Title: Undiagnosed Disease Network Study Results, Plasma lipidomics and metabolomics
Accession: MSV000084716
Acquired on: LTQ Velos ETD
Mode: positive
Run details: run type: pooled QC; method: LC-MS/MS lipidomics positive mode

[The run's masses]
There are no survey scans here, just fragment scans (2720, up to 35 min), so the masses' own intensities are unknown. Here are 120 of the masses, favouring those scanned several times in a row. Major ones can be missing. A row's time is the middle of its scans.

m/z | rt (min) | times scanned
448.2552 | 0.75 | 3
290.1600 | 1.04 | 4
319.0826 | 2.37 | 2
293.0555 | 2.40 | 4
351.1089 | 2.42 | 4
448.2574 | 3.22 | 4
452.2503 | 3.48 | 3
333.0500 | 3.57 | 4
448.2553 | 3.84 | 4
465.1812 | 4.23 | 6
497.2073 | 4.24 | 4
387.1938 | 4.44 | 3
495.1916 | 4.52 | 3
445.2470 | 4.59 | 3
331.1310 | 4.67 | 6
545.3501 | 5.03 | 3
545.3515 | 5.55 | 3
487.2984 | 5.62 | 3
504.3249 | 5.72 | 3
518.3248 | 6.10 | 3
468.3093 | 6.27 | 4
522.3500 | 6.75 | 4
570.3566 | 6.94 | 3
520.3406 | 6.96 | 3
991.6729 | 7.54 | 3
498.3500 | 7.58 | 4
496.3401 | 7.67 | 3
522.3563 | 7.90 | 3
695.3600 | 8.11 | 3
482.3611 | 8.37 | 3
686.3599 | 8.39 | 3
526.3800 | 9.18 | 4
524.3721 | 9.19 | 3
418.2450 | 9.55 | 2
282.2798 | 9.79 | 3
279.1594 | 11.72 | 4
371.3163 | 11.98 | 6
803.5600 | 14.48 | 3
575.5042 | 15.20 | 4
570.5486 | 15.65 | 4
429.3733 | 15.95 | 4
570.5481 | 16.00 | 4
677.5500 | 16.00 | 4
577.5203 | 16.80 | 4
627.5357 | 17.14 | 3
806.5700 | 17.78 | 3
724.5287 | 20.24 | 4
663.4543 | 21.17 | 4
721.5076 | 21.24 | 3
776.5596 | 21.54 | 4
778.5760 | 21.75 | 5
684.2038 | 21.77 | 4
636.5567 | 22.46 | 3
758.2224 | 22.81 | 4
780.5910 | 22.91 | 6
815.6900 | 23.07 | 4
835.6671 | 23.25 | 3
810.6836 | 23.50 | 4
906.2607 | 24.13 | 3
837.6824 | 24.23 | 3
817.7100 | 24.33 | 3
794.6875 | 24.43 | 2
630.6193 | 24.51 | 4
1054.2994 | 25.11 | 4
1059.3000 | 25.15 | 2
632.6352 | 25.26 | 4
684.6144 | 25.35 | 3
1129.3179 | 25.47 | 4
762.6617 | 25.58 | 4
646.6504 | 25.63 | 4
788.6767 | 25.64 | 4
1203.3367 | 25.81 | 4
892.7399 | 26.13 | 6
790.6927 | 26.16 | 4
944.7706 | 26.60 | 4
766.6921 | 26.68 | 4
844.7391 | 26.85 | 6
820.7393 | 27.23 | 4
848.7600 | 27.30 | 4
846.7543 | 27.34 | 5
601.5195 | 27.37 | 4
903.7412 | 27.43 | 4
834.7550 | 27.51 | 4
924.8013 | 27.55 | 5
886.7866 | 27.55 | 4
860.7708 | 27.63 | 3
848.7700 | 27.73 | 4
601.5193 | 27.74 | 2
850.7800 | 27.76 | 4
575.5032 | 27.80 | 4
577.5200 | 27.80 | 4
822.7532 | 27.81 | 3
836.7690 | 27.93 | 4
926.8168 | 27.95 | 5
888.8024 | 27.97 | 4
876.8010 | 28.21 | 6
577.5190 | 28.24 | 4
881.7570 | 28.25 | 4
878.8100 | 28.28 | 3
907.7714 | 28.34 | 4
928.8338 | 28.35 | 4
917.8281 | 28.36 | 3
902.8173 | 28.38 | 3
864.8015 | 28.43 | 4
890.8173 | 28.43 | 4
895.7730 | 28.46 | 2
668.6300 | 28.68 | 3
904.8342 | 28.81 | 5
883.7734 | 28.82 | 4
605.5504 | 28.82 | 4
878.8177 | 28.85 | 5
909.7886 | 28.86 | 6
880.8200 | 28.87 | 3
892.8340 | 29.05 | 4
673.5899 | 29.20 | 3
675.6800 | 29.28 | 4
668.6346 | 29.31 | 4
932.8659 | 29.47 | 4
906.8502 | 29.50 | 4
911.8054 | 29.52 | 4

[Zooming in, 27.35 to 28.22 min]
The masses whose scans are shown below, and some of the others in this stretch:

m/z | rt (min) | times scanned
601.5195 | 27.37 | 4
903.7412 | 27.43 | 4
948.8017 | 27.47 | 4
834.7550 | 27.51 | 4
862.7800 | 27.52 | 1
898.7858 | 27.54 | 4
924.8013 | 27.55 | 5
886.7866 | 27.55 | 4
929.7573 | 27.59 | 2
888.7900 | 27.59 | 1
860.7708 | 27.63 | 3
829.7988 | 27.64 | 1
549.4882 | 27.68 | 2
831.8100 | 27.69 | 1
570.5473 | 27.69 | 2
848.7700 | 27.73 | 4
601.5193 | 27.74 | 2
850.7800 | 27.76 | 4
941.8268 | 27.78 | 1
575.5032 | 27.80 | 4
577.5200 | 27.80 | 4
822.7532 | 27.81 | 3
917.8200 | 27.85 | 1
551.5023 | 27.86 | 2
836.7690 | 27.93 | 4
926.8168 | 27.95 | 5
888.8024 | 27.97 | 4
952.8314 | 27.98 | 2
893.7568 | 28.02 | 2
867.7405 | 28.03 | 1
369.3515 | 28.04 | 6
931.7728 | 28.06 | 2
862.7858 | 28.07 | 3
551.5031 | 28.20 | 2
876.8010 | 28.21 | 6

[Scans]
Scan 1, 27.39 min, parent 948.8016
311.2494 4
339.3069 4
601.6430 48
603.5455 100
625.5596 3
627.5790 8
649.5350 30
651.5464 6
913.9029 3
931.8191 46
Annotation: Composition C61H106NO6+; not identified further.

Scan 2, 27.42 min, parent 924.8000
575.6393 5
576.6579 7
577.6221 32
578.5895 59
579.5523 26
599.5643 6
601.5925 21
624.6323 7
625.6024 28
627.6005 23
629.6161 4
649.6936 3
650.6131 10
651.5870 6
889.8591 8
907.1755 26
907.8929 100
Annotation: Ion formula probably C59H106NO6+.

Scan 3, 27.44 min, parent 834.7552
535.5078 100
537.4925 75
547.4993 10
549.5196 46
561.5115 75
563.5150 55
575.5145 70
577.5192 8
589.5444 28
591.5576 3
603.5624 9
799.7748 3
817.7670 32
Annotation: Composition C52H100NO6+; not identified further. Class: Glycerolipids. This scan alone may not settle the call.
Annotated peaks: 535.5078 C35H67O3+ | 547.4993 C35H65NO3+• | 561.5115 C33H69O6+ | 589.5444 C38H71NO3+•

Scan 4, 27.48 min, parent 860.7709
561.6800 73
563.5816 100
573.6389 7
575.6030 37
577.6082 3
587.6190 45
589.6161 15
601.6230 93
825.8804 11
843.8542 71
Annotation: Composition C54H102NO6+; not identified further. This scan alone may not settle the call.

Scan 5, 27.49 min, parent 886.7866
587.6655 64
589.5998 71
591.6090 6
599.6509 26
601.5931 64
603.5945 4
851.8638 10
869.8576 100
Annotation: Ion formula probably C56H104NO6+.

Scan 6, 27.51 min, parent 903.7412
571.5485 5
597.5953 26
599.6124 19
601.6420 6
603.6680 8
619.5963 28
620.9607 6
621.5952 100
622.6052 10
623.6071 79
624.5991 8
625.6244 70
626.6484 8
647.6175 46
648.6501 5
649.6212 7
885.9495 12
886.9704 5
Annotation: Ion C57H100NaO6+, likely [M+Na]+ of C57H100O6; structure open. Class: Glycerolipids. This scan alone may not settle the call.
Annotated peaks: 571.5485 C39H71O2+ | 625.6244 C42H82NaO+

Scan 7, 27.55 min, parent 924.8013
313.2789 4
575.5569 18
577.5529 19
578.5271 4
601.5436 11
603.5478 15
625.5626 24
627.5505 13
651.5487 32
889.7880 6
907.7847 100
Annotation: Composition C59H106NO6+; not identified further. This scan alone may not settle the call.

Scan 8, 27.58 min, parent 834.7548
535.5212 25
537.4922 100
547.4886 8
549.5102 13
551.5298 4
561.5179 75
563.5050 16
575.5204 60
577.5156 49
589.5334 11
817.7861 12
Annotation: Ion formula probably C52H100NO6+. This scan alone may not settle the call.

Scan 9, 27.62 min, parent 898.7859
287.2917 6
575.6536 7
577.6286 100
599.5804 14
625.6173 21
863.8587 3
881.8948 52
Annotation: Ion formula probably C57H104NO6+.
Annotated peaks: 577.6286 C40H81O+ | 625.6173 C43H79NO+•

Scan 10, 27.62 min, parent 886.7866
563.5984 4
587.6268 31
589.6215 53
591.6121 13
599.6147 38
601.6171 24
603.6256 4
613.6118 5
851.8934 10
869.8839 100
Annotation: Ion formula probably C56H104NO6+.

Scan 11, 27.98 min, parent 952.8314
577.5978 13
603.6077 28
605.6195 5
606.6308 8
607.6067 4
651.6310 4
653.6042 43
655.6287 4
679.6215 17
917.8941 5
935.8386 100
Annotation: Ion formula probably C61H110NO6+.

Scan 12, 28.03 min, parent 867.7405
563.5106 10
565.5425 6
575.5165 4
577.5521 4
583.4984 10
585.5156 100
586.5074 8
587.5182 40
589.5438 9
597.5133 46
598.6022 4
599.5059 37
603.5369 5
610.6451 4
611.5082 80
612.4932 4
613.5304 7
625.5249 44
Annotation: Ion formula probably C54H100NaO6+. This scan alone may not settle the call.

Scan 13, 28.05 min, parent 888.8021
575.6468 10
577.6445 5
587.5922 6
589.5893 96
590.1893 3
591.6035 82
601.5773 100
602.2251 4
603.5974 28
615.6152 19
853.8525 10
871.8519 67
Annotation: Ion formula probably C56H106NO6+.

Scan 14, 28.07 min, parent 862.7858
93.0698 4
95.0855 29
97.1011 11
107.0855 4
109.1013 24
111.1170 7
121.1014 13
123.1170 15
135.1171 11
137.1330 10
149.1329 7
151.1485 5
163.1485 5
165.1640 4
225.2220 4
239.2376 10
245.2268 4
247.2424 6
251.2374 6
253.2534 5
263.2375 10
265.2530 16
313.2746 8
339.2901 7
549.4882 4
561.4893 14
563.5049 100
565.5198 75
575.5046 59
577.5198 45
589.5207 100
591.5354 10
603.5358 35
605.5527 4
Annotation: Lipid: TG 51:2 (C54H100O6, [M+NH4]+).
Annotated peaks: 95.0855 C7H11+ | 97.1011 C7H13+ | 107.0855 C8H11+ | 109.1013 C8H13+ | 111.1170 C8H15+ | 121.1014 C9H13+ | 123.1170 C9H15+ | 135.1171 C10H15+ | 137.1330 C10H17+ | 149.1329 C11H17+ | 151.1485 C11H19+ | 163.1485 C12H19+ | 165.1640 C12H21+ | 225.2220 C15H29O+ | 239.2376 C16H31O+ | 247.2424 C18H31+ | 251.2374 C17H31O+ | 253.2534 C17H33O+ | 263.2375 C18H31O+ | 265.2530 C18H33O+ | 313.2746 C19H37O3+ | 339.2901 C21H39O3+ | 561.4893 C36H65O4+ | 563.5049 C36H67O4+ | 565.5198 C36H69O4+ | 575.5046 C37H67O4+ | 577.5198 C37H69O4+ | 589.5207 C38H69O4+ | 591.5354 C38H71O4+ | 603.5358 C39H71O4+ | 605.5527 C39H73O4+

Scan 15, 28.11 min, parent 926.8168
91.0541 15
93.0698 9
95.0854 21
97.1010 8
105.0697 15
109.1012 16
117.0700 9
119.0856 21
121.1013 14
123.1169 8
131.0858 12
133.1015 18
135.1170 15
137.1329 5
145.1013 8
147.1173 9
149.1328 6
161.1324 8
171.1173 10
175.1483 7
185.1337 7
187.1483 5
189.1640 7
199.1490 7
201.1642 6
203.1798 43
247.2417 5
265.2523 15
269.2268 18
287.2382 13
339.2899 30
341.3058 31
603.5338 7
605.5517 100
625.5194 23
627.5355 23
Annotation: Level 3: TG 56:5 | C59H104O6 | [M+NH4]+.
Annotated peaks: 91.0541 C7H7+ | 93.0698 C7H9+ | 95.0854 C7H11+ | 97.1010 C7H13+ | 105.0697 C8H9+ | 109.1012 C8H13+ | 117.0700 C9H9+ | 119.0856 C9H11+ | 121.1013 C9H13+ | 123.1169 C9H15+ | 131.0858 C10H11+ | 133.1015 C10H13+ | 135.1170 C10H15+ | 137.1329 C10H17+ | 145.1013 C11H13+ | 147.1173 C11H15+ | 149.1328 C11H17+ | 161.1324 C12H17+ | 171.1173 C13H15+ | 175.1483 C13H19+ | 185.1337 C14H17+ | 187.1483 C14H19+ | 189.1640 C14H21+ | 199.1490 C15H19+ | 201.1642 C15H21+ | 203.1798 C15H23+ | 247.2417 C18H31+ | 265.2523 C18H33O+ | 269.2268 C20H29+ | 287.2382 C20H31O+ | 339.2899 C21H39O3+ | 341.3058 C21H41O3+ | 603.5338 C39H71O4+ | 605.5517 C39H73O4+ | 625.5194 C41H69O4+ | 627.5355 C41H71O4+

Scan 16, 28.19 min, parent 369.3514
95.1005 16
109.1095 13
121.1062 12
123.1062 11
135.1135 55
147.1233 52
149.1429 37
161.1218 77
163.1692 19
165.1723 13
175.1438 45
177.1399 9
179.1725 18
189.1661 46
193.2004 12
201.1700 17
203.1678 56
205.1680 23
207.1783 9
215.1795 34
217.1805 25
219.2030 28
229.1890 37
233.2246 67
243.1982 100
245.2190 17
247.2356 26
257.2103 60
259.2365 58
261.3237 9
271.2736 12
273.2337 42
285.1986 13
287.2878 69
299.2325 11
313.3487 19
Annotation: Ion formula probably C27H45+. This scan alone may not settle the call. Much of the strong signal is not assigned to this ion.

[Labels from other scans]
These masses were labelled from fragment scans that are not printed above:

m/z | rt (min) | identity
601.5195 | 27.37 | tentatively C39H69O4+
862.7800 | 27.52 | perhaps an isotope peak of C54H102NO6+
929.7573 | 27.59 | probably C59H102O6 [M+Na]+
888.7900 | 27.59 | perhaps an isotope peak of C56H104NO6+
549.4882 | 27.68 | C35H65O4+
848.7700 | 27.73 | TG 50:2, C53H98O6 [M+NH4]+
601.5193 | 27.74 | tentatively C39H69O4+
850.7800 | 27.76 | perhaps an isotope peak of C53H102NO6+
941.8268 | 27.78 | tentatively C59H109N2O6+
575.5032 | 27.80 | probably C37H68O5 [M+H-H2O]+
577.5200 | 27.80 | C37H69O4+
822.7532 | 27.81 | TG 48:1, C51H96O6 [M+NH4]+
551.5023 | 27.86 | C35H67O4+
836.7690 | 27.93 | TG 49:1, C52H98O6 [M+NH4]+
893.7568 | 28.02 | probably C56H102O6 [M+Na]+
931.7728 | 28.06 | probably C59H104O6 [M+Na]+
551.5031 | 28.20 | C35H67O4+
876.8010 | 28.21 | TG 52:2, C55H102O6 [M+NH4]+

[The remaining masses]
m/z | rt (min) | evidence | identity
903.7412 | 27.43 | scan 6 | probably C57H100O6 [M+Na]+
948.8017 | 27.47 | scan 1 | probably C61H106NO6+
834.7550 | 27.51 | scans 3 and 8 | probably C52H100NO6+
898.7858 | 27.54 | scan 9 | tentatively C57H104NO6+
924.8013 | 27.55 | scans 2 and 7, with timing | probably [M+NH4]+ of the molecule that gives 929.7573 (C59H102O6)
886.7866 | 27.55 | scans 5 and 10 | tentatively C56H104NO6+
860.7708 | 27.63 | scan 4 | probably C54H102NO6+
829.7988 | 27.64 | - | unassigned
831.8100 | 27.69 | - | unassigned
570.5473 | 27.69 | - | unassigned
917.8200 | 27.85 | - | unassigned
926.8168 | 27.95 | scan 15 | TG 56:5, C59H104O6 [M+NH4]+
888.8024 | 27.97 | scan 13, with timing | probably [M+NH4]+ of the molecule that gives 893.7568 (C56H102O6)
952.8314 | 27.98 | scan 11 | tentatively C61H110NO6+
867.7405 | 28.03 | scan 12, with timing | probably [M+Na]+ of the molecule that gives 862.7858 (TG 51:2)
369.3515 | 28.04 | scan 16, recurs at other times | tentatively C27H45+ (the spectrum may be mixed) (perhaps background, or a peak's tail)
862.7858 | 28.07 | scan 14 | TG 51:2, C54H100O6 [M+NH4]+

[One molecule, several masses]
- At 27.59 min, 2 masses probably come from one molecule, C59H102O6: 929.7573 [M+Na]+ and 924.8013 [M+NH4]+.
- At 28.02 min, 2 masses probably come from one molecule, C56H102O6: 893.7568 [M+Na]+ and 888.8024 [M+NH4]+.
- At 28.07 min, 2 masses probably come from one molecule, TG 51:2 (C54H100O6): 862.7858 [M+NH4]+ and 867.7405 [M+Na]+.